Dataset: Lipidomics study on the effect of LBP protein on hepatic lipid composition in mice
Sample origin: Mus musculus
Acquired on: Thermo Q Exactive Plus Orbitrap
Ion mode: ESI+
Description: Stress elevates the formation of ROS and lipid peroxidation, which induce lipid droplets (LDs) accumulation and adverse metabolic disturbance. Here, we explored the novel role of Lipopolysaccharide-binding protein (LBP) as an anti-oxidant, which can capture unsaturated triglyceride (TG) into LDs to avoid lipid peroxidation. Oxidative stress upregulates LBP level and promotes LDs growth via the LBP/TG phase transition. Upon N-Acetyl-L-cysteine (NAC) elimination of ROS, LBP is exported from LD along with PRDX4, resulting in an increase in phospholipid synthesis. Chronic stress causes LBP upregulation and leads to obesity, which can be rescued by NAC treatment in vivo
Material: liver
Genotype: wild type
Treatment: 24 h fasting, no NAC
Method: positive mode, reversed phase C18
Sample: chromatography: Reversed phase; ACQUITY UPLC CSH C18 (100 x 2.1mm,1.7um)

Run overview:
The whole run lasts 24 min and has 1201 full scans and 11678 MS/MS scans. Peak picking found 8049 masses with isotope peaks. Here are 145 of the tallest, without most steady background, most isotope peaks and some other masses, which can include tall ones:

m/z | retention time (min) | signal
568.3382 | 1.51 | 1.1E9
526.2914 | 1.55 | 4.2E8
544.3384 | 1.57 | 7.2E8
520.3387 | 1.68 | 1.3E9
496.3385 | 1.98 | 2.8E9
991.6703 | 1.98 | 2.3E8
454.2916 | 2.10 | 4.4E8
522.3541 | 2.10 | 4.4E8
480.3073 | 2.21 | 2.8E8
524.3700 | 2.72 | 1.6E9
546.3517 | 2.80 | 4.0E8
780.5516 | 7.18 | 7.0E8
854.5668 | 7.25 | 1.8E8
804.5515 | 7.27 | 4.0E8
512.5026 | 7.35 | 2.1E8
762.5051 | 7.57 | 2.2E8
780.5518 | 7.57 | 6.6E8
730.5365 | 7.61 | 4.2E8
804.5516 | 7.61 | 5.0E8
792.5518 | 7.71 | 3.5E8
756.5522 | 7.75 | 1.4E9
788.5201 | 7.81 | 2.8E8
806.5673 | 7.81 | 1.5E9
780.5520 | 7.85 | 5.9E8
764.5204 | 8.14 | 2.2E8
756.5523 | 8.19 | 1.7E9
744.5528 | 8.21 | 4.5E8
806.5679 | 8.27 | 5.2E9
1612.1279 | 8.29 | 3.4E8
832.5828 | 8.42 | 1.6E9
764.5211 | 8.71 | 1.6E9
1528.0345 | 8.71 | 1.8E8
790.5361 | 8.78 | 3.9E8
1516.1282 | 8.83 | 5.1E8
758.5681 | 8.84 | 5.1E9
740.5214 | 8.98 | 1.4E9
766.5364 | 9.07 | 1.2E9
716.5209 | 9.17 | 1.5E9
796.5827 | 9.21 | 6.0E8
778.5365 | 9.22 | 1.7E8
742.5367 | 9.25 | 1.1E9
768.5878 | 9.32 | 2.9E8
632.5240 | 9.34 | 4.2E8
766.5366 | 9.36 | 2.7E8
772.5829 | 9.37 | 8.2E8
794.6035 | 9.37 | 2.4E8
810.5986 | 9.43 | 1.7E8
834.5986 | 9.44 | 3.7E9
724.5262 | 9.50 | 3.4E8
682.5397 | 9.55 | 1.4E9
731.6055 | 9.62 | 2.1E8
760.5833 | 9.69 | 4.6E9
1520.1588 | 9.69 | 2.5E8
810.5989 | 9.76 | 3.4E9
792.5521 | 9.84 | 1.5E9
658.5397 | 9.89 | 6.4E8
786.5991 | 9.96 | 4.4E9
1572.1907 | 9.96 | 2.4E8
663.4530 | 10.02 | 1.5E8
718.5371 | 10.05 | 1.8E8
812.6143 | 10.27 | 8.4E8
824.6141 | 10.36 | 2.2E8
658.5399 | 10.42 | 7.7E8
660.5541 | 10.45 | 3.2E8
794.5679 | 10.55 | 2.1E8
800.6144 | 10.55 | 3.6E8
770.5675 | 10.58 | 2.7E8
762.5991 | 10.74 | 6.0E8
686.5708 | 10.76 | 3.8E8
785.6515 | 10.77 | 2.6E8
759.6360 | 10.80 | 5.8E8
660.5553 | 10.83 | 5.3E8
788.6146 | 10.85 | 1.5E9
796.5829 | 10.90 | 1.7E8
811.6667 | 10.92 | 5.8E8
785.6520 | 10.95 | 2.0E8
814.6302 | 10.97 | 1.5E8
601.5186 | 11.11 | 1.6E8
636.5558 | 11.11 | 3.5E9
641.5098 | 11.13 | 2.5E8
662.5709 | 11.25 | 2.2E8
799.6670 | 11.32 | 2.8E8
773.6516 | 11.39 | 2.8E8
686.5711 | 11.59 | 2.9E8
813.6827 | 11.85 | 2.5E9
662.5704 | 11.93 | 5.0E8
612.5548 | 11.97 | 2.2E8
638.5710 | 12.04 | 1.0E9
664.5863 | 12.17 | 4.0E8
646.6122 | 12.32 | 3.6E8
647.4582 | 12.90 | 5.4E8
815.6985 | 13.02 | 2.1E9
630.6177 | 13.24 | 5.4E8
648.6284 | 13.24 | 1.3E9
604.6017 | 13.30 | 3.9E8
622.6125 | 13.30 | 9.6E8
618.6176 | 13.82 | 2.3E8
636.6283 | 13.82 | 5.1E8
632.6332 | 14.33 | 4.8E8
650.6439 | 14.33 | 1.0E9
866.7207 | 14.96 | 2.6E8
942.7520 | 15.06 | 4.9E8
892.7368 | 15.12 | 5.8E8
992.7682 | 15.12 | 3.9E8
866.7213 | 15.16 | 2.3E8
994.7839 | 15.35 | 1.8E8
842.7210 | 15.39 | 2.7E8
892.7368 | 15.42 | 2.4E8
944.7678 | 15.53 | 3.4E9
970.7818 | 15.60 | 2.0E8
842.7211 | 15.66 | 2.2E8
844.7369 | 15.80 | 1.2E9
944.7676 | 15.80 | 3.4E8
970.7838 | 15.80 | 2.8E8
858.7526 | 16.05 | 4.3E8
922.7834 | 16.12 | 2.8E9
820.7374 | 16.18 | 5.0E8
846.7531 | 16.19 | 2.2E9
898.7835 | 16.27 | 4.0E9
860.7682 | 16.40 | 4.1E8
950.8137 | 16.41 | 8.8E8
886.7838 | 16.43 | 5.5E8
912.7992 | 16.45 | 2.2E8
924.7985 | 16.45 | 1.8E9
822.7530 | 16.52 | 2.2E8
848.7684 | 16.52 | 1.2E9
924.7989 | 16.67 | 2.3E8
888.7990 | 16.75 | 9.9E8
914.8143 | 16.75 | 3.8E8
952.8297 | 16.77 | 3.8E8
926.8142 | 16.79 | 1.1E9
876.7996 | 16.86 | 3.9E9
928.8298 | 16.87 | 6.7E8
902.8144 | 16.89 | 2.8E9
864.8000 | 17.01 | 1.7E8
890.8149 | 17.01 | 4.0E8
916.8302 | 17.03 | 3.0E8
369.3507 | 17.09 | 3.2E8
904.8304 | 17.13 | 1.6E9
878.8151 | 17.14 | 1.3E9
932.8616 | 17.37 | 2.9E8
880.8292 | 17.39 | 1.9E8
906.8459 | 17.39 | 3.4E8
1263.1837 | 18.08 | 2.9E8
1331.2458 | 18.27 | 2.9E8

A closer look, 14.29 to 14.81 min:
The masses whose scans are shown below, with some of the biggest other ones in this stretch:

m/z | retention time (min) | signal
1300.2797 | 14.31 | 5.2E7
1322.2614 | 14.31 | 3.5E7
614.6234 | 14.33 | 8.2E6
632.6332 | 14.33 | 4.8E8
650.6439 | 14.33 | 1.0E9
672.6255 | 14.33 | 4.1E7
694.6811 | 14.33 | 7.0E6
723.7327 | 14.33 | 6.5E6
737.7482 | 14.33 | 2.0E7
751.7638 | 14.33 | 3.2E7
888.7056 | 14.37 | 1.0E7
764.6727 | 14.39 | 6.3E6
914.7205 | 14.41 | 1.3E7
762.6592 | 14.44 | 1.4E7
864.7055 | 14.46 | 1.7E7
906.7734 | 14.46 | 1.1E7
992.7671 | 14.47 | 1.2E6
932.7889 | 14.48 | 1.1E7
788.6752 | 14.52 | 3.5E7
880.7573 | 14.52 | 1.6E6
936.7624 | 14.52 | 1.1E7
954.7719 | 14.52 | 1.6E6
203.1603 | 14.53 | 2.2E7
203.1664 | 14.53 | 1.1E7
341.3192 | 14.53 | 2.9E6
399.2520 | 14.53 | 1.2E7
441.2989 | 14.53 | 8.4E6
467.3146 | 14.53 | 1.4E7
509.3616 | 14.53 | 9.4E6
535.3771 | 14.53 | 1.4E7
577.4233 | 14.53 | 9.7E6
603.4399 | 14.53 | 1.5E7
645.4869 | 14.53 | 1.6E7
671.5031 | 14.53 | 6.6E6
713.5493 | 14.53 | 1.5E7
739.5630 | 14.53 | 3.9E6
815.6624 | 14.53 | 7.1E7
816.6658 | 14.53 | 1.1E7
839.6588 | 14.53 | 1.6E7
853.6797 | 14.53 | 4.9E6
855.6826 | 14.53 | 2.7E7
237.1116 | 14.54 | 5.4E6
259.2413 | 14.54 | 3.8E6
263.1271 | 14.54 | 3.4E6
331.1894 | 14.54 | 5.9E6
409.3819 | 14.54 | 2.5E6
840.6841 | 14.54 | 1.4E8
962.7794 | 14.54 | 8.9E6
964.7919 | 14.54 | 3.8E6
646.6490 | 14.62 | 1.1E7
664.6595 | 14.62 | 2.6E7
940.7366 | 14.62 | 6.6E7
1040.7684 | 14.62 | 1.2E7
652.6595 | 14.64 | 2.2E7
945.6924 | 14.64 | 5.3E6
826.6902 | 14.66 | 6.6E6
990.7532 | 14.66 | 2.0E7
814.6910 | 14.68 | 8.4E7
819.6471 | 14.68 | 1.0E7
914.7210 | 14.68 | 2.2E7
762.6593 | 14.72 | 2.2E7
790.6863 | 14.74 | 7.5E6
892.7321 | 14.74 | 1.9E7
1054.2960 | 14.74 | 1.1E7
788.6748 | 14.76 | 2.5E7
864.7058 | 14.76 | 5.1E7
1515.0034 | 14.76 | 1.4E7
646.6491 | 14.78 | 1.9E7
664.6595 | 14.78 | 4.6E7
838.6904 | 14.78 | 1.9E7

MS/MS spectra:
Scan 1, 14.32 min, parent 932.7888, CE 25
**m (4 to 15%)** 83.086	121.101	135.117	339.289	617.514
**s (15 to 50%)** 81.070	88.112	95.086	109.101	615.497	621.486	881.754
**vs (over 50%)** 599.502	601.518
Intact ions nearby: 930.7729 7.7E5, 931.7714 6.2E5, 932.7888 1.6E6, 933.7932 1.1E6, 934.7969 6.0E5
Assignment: Likely formula C57H102O8 ([M+NH4]+, ion C57H106NO8+). Estimated probability 0.90.
Fragment ions:
- 81.070 = C6H9+
- 83.086 = C6H11+
- 95.086 = C7H11+
- 109.101 = C8H13+
- 121.101 = C9H13+
- 135.117 = C10H15+
- 339.289 = C21H39O3+
- 599.502 = C39H67O4+
- 601.518 = C39H69O4+
- 615.497 = C39H67O5+
- 617.514 = C39H69O5+

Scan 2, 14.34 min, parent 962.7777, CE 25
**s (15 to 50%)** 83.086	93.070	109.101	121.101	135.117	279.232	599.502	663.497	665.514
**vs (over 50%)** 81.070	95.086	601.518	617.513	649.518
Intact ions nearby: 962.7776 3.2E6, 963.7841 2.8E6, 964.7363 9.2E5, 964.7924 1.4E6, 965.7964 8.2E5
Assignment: Tentative composition C59H105NNaO7+. This ion alone may not settle the call. Estimated probability 0.81.
Fragment ions:
- 81.070 = C6H9+
- 83.086 = C6H11+
- 93.070 = C7H9+
- 95.086 = C7H11+
- 109.101 = C8H13+
- 121.101 = C9H13+
- 135.117 = C10H15+
- 279.232 = C18H31O2+
- 663.497 = C41H68NaO5+

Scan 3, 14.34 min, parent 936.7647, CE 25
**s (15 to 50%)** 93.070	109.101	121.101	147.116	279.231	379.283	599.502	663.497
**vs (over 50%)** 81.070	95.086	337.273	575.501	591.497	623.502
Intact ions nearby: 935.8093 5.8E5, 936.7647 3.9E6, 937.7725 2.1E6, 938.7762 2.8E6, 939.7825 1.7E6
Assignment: Small ions: 147.116 C11H15+, 121.101 C9H13+, 109.101 C8H13+, 95.086 C7H11+, 93.070 C7H9+, 81.070 C6H9+.

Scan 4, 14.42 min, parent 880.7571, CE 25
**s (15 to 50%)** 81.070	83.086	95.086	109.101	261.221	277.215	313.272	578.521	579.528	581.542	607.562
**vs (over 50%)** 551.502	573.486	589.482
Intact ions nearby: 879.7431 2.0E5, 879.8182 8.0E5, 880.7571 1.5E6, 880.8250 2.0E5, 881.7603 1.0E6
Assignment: Tentative composition C53H102NO8+.
Fragment ions:
- 81.070 = C6H9+
- 83.086 = C6H11+
- 95.086 = C7H11+
- 109.101 = C8H13+
- 261.221 = C18H29O+
- 551.502 = C35H67O4+

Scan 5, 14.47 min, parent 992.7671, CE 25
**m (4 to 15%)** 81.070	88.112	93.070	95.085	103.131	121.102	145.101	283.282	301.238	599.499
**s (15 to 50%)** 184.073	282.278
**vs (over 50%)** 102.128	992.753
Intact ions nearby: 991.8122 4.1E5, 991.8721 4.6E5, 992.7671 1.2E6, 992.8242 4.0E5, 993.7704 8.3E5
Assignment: Small ions: 102.128 C6H16N+, 95.085 C7H11+, 93.070 C7H9+, 88.112 C5H14N+, 81.070 C6H9+.

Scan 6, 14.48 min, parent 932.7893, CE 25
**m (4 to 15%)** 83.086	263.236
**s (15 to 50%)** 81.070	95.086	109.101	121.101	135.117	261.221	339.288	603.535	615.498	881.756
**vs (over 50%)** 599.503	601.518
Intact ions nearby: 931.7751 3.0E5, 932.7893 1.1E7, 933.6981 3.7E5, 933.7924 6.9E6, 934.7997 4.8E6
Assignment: Likely formula C57H102O8 ([M+NH4]+, ion C57H106NO8+). Estimated probability 0.94.
Fragment ions:
- 81.070 = C6H9+
- 83.086 = C6H11+
- 95.086 = C7H11+
- 109.101 = C8H13+
- 121.101 = C9H13+
- 135.117 = C10H15+
- 261.221 = C18H29O+
- 263.236 = C18H31O+
- 339.288 = C21H39O3+
- 599.503 = C39H67O4+
- 601.518 = C39H69O4+
- 603.535 = C39H71O4+
- 615.498 = C39H67O5+

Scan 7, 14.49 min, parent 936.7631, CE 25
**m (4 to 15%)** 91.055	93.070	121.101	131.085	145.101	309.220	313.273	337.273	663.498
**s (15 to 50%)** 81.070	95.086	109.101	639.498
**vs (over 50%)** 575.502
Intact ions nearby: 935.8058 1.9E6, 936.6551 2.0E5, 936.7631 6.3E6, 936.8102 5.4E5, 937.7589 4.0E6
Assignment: Tentative composition C59H102NO7+.
Fragment ions:
- 81.070 = C6H9+
- 91.055 = C7H7+
- 93.070 = C7H9+
- 95.086 = C7H11+
- 109.101 = C8H13+
- 121.101 = C9H13+
- 131.085 = C10H11+
- 145.101 = C11H13+
- 309.220 = C22H29O+
- 313.273 = C19H37O3+
- 575.502 = C37H67O4+
- 639.498 = C41H67O5+
- 663.498 = C43H67O5+

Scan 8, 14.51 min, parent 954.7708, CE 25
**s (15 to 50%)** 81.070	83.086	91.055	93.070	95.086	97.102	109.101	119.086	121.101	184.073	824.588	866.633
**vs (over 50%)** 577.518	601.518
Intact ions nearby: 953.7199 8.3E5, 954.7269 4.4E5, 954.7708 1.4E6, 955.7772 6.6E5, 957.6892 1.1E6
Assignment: Small ions: 121.101 C9H13+, 119.086 C9H11+, 109.101 C8H13+, 97.102 C7H13+, 95.086 C7H11+, 93.070 C7H9+, 91.055 C7H7+, 83.086 C6H11+, 81.070 C6H9+. Often a marker: 91.055 (benzyl or tropylium); isomers are possible.

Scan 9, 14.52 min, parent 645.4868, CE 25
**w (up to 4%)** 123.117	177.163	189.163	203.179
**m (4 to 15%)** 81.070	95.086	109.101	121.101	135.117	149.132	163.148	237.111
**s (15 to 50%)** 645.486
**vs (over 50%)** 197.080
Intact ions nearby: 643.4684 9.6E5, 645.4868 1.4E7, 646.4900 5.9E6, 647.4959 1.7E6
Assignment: Ranked ion formulas (unconfirmed): C43H65O4+ 0.87. Top candidate: [M+H]+ of C43H64O4. If C43H65O4+: assigned ions: 197.080 C10H13O4+, 163.148 C12H19+, 149.132 C11H17+, 135.117 C10H15+, 121.101 C9H13+, 109.101 C8H13+, 95.086 C7H11+, 81.070 C6H9+.

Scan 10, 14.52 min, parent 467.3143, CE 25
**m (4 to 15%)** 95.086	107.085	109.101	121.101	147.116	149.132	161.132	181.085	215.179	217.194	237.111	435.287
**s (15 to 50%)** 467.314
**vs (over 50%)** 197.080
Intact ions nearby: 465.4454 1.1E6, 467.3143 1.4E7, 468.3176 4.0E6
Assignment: Tentative composition C30H43O4+. Estimated probability 0.74.
Fragment ions:
- 95.086 = C7H11+
- 107.085 = C8H11+
- 109.101 = C8H13+
- 121.101 = C9H13+
- 147.116 = C11H15+
- 149.132 = C11H17+
- 161.132 = C12H17+
- 181.085 = C10H13O3+
- 197.080 = C10H13O4+
- 215.179 = C16H23+
- 237.111 = C13H17O4+
- 467.314 = C30H43O4+ precursor

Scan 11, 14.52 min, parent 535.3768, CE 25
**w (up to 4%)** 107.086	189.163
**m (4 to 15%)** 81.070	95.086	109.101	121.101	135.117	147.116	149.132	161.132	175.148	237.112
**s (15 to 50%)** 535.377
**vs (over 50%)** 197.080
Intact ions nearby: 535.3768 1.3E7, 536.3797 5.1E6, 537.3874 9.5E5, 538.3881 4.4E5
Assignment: Tentative composition C35H51O4+. Estimated probability 0.69.
Fragment ions:
- 81.070 = C6H9+
- 95.086 = C7H11+
- 109.101 = C8H13+
- 121.101 = C9H13+
- 135.117 = C10H15+
- 147.116 = C11H15+
- 149.132 = C11H17+
- 161.132 = C12H17+
- 175.148 = C13H19+
- 197.080 = C10H13O4+
- 237.112 = C13H17O4+
- 535.377 = C35H51O4+ precursor

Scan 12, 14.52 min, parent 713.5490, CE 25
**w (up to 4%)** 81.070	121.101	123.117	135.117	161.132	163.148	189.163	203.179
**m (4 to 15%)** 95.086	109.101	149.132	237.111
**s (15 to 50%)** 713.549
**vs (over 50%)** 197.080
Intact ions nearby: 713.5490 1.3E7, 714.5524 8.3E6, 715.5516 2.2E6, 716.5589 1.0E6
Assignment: Tentative composition C48H73O4+. Estimated probability 0.55.
Fragment ions:
- 95.086 = C7H11+
- 109.101 = C8H13+
- 149.132 = C11H17+
- 197.080 = C10H13O4+
- 237.111 = C13H17O4+
- 713.549 = C48H73O4+ precursor

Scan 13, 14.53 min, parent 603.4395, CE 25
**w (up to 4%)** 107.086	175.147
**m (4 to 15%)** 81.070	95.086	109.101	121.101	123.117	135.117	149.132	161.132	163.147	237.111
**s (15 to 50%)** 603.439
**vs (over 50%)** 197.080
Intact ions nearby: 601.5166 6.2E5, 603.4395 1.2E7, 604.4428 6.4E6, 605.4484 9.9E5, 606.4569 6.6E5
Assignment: Tentative composition C40H59O4+. Estimated probability 0.59.
Fragment ions:
- 81.070 = C6H9+
- 95.086 = C7H11+
- 109.101 = C8H13+
- 121.101 = C9H13+
- 123.117 = C9H15+
- 135.117 = C10H15+
- 149.132 = C11H17+
- 161.132 = C12H17+
- 163.147 = C12H19+
- 197.080 = C10H13O4+
- 603.439 = C40H59O4+ precursor

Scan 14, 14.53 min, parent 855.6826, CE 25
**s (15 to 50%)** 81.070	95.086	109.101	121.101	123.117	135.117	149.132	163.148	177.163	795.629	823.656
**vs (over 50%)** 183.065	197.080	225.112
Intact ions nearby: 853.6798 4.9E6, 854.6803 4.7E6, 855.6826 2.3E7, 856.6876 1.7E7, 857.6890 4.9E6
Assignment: Small ions: 163.148 C12H19+, 149.132 C11H17+, 135.117 C10H15+, 123.117 C9H15+, 121.101 C9H13+, 109.101 C8H13+, 95.086 C7H11+, 81.070 C6H9+.

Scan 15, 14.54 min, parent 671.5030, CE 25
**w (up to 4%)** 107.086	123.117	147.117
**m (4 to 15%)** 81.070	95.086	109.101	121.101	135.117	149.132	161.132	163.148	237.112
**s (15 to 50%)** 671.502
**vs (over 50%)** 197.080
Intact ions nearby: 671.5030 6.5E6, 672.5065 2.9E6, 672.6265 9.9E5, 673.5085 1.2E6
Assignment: Ranked ion formulas (unconfirmed): C45H67O4+ 0.81. Top candidate: [M+H]+ of C45H66O4. If C45H67O4+: fragments: 237.112 C13H17O4+, 197.080 C10H13O4+, 163.148 C12H19+, 161.132 C12H17+, 149.132 C11H17+, 135.117 C10H15+, 121.101 C9H13+, 109.101 C8H13+, 95.086 C7H11+, 81.070 C6H9+.

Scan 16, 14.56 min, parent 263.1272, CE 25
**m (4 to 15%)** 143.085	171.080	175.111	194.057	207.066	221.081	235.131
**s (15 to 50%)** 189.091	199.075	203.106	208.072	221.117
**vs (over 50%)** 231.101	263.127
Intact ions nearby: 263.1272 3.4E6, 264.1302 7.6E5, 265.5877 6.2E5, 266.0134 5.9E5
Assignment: Ion formula C15H19O4+; adduct and structure open. Estimated probability 0.99. Class: Prenol lipids.
Fragment ions:
- 143.085 = C11H11+
- 171.080 = C12H11O+ (C3H8O3 lost)
- 175.111 = C12H15O+ (C3H4O3 lost)
- 189.091 = C12H13O2+ (C3H6O2 lost)
- 199.075 = C13H11O2+
- 203.106 = C13H15O2+ (C2H4O2 lost)
- 207.066 = C11H11O4+ (C4H8 lost)
- 221.081 = C12H13O4+ (C3H6 lost)
- 221.117 = C13H17O3+ (C2H2O lost)
- 231.101 = C14H15O3+ (CH4O lost)
- 263.127 = C15H19O4+ precursor

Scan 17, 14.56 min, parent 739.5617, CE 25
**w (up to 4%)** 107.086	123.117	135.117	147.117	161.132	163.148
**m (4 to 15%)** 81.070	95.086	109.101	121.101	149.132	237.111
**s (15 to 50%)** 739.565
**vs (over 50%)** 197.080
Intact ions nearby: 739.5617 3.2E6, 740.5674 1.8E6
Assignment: Ranked ion formulas (unconfirmed): C43H80O7P+ 0.80; C45H75N2O6+ 0.09. Top candidate: [M+H]+ of C43H79O7P. If C43H80O7P+: assigned ions: 237.111 C13H17O4+, 197.080 C10H13O4+, 149.132 C11H17+, 121.101 C9H13+, 109.101 C8H13+, 95.086 C7H11+, 81.070 C6H9+.

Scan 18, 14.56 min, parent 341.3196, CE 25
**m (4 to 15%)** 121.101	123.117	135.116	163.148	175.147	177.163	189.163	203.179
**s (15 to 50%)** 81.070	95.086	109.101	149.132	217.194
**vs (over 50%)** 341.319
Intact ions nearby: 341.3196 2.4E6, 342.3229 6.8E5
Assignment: Ranked ion formulas (unconfirmed): C25H41+ 0.64. If C25H41+: assigned ions: 175.147 C13H19+, 163.148 C12H19+, 149.132 C11H17+, 135.116 C10H15+, 123.117 C9H15+, 121.101 C9H13+, 109.101 C8H13+, 95.086 C7H11+, 81.070 C6H9+.

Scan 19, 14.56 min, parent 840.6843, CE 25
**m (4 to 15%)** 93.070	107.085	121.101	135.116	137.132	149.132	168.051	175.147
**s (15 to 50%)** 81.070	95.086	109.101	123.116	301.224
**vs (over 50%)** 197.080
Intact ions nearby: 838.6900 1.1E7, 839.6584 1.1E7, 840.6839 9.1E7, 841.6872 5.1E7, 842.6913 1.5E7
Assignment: Small ions: 149.132 C11H17+, 137.132 C10H17+, 135.116 C10H15+, 123.116 C9H15+, 121.101 C9H13+, 109.101 C8H13+, 107.085 C8H11+, 95.086 C7H11+, 93.070 C7H9+, 81.070 C6H9+.

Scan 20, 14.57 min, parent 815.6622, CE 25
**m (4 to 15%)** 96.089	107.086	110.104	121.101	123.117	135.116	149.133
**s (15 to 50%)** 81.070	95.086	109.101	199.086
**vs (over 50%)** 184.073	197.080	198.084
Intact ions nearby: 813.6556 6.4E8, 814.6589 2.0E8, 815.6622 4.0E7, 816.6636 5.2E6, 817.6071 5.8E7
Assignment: Small ions: 149.133 C11H17+, 135.116 C10H15+, 123.117 C9H15+, 121.101 C9H13+, 109.101 C8H13+, 107.086 C8H11+, 95.086 C7H11+, 81.070 C6H9+.

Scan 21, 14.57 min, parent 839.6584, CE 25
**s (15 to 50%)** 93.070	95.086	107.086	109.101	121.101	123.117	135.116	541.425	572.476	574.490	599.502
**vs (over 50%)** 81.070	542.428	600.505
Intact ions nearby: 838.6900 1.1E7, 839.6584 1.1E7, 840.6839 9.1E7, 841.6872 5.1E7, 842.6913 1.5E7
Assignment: Small ions: 135.116 C10H15+, 123.117 C9H15+, 121.101 C9H13+, 109.101 C8H13+, 107.086 C8H11+, 95.086 C7H11+, 93.070 C7H9+, 81.070 C6H9+.

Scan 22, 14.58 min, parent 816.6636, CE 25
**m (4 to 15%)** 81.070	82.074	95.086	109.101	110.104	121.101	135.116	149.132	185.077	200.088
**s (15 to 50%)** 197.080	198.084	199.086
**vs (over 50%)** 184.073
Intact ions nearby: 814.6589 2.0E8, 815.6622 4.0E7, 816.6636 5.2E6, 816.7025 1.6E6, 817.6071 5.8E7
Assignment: Small ions: 149.132 C11H17+, 121.101 C9H13+, 109.101 C8H13+, 95.086 C7H11+, 81.070 C6H9+.

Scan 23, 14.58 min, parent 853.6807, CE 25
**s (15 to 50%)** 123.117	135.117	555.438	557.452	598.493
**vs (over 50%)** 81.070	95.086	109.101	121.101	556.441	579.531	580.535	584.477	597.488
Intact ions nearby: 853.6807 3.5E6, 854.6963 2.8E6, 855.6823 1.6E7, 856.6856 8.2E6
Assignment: Small ions: 135.117 C10H15+, 123.117 C9H15+, 121.101 C9H13+, 109.101 C8H13+, 95.086 C7H11+, 81.070 C6H9+.

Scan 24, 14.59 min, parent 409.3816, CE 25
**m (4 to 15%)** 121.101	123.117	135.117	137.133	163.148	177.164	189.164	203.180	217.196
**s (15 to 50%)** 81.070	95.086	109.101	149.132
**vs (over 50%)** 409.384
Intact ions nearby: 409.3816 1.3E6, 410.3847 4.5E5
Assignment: Ion formula C30H49+; adduct and structure open. Estimated probability 1.00.
Fragment ions:
- 81.070 = C6H9+
- 95.086 = C7H11+
- 109.101 = C8H13+
- 121.101 = C9H13+
- 123.117 = C9H15+
- 135.117 = C10H15+
- 137.133 = C10H17+
- 149.132 = C11H17+
- 163.148 = C12H19+
- 177.164 = C13H21+
- 189.164 = C14H21+
- 203.180 = C15H23+
- 217.196 = C16H25+
- 409.384 = C30H49+ precursor

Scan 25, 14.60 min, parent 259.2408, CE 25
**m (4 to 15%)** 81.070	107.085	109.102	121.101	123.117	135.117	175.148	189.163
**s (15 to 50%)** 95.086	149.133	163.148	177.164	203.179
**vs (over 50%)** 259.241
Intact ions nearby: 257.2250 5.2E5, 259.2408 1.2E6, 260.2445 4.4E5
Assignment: Ion formula C19H31+; adduct and structure open. Estimated probability 1.00.
Fragment ions:
- 81.070 = C6H9+
- 95.086 = C7H11+
- 107.085 = C8H11+
- 109.102 = C8H13+
- 121.101 = C9H13+
- 123.117 = C9H15+
- 135.117 = C10H15+
- 149.133 = C11H17+
- 163.148 = C12H19+ (C7H12 lost)
- 175.148 = C13H19+ (C6H12 lost)
- 177.164 = C13H21+ (C6H10 lost)
- 203.179 = C15H23+ (C4H8 lost)
- 259.241 = C19H31+ precursor

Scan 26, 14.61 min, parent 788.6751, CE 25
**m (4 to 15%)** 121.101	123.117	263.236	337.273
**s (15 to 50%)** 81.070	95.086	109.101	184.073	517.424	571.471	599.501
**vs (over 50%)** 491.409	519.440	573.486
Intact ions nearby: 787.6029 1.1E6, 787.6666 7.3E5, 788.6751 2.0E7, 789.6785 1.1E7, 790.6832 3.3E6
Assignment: triacylglycerol; TG 46:4; C49H86O6; [M+NH4]+.
Fragment ions:
- 81.070 = C6H9+
- 95.086 = C7H11+
- 109.101 = C8H13+
- 121.101 = C9H13+
- 123.117 = C9H15+
- 263.236 = C18H31O+
- 337.273 = C21H37O3+
- 491.409 = C31H55O4+
- 517.424 = C33H57O4+
- 519.440 = C33H59O4+
- 571.471 = C37H63O4+
- 573.486 = C37H65O4+

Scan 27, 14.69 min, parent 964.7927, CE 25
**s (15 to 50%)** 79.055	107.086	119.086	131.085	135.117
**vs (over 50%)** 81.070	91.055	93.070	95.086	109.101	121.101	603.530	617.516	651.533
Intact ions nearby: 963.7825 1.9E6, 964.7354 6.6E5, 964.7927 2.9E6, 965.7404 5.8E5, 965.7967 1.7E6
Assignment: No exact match. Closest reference: TG 57:7 ([M+NH4]+ 936.8015), shifted by +27.9949 (+CO). So [M+NH4]+ of C61H102O7. Treat the relationship as a lead only.
Fragment ions:
- 91.055 = C7H7+
- 93.070 = C7H9+
- 95.086 = C7H11+
- 107.086 = C8H11+
- 109.101 = C8H13+
- 119.086 = C9H11+
- 121.101 = C9H13+
- 131.085 = C10H11+
- 135.117 = C10H15+
- 617.516 = C39H69O5+
- 651.533 = C43H71O4+

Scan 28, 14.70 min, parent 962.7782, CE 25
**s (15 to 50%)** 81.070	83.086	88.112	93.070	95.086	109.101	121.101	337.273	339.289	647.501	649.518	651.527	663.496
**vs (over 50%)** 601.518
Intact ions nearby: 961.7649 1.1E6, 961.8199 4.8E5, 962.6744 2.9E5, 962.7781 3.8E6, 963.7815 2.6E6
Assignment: Small ions: 121.101 C9H13+, 109.101 C8H13+, 95.086 C7H11+, 93.070 C7H9+, 88.112 C5H14N+, 83.086 C6H11+, 81.070 C6H9+.

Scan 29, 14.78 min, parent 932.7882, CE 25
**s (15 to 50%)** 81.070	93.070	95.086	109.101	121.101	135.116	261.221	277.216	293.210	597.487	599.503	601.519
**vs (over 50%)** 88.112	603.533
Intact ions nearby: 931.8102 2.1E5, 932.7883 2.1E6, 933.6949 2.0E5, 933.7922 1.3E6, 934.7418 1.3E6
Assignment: Tentative composition C57H106NO8+. A better scan would help confirm this. Estimated probability 0.78.
Fragment ions:
- 81.070 = C6H9+
- 93.070 = C7H9+
- 95.086 = C7H11+
- 109.101 = C8H13+
- 121.101 = C9H13+
- 135.116 = C10H15+
- 261.221 = C18H29O+
- 277.216 = C18H29O2+
- 599.503 = C39H67O4+
- 601.519 = C39H69O4+

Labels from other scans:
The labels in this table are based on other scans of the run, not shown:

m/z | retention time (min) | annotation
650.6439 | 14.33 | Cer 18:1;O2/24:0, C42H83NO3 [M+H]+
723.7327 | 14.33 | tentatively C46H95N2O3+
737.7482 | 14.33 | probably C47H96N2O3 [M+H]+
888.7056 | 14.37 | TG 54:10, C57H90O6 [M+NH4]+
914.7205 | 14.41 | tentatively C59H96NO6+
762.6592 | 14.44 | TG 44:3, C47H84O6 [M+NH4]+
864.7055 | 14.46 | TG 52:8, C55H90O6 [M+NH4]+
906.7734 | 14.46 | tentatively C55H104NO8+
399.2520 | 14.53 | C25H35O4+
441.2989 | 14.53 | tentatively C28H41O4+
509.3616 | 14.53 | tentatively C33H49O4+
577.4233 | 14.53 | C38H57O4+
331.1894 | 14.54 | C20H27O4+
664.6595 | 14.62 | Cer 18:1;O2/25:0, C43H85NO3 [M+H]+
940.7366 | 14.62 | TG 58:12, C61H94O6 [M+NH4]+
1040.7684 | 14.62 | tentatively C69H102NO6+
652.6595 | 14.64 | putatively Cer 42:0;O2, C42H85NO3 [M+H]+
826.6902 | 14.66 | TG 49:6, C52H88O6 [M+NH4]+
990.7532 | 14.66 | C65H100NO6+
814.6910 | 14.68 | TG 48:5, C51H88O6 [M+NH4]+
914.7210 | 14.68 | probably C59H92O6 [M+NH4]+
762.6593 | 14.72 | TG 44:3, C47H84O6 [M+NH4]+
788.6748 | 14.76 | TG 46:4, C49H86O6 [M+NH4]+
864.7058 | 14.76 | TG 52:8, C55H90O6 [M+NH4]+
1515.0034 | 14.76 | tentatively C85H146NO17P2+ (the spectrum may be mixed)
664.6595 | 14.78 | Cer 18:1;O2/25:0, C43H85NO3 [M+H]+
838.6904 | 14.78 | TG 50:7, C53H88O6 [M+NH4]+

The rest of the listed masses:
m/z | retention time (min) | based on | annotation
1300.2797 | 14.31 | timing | probably [2M+H]+ of the molecule that gives 650.6439 (Cer 18:1;O2/24:0)
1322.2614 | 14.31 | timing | probably [2M+Na]+ of the molecule that gives 650.6439 (Cer 18:1;O2/24:0)
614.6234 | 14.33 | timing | probably [M+H-2H2O]+ of the molecule that gives 650.6439 (Cer 18:1;O2/24:0)
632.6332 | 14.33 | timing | probably [M+H-H2O]+ of the molecule that gives 650.6439 (Cer 18:1;O2/24:0)
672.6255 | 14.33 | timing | probably [M+Na]+ of the molecule that gives 650.6439 (Cer 18:1;O2/24:0)
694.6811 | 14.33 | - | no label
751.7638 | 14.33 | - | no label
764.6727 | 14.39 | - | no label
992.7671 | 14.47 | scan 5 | no label
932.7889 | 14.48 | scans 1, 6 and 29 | probably C57H102O8 [M+NH4]+
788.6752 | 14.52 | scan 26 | TG 46:4, C49H86O6 [M+NH4]+
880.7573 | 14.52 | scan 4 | tentatively C53H102NO8+
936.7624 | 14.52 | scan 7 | tentatively C59H102NO7+
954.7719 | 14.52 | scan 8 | no label
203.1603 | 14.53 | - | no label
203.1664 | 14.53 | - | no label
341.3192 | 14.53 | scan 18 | no label
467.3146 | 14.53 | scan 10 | tentatively C30H43O4+
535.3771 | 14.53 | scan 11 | tentatively C35H51O4+
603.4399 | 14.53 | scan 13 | tentatively C40H59O4+
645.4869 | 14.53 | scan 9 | no label
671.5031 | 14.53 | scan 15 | no label
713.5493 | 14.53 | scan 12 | tentatively C48H73O4+
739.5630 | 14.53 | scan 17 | no label
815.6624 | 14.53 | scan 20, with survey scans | probably an isotope peak of 812.6533
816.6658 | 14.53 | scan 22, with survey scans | probably an isotope peak of 812.6533
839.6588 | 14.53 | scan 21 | no label
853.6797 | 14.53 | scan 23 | no label
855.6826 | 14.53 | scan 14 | no label
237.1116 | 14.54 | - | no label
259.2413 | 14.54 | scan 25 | C19H31+
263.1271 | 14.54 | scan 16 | C15H19O4+
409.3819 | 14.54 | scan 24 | C30H49+
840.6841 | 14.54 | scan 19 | no label
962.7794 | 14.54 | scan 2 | tentatively C59H105NNaO7+
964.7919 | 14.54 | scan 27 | probably C61H102O7 [M+NH4]+
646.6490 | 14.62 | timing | probably [M+H-H2O]+ of the molecule that gives 664.6595 (Cer 18:1;O2/25:0)
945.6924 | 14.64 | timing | probably [M+Na]+ of the molecule that gives 940.7366 (TG 58:12)
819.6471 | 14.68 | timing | probably [M+Na]+ of the molecule that gives 814.6910 (TG 48:5)
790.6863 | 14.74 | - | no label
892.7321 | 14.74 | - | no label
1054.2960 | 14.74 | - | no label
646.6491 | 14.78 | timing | probably [M+H-H2O]+ of the molecule that gives 664.6595 (Cer 18:1;O2/25:0)

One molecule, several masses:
- At 14.33 min, 6 masses probably come from one molecule, Cer 18:1;O2/24:0 (C42H83NO3): 650.6439 [M+H]+, 672.6255 [M+Na]+, 632.6332 [M+H-H2O]+, 614.6234 [M+H-2H2O]+, 1300.2797 [2M+H]+ and 1322.2614 [2M+Na]+.
- At 14.62 min, 2 masses probably come from one molecule, TG 58:12 (C61H94O6): 940.7366 [M+NH4]+ and 945.6924 [M+Na]+.
- At 14.62 min, 2 masses probably come from one molecule, Cer 18:1;O2/25:0 (C43H85NO3): 664.6595 [M+H]+ and 646.6490 [M+H-H2O]+.
- At 14.68 min, 2 masses probably come from one molecule, TG 48:5 (C51H88O6): 814.6910 [M+NH4]+ and 819.6471 [M+Na]+.
- At 14.78 min, 2 masses probably come from one molecule, Cer 18:1;O2/25:0 (C43H85NO3): 664.6595 [M+H]+ and 646.6491 [M+H-H2O]+.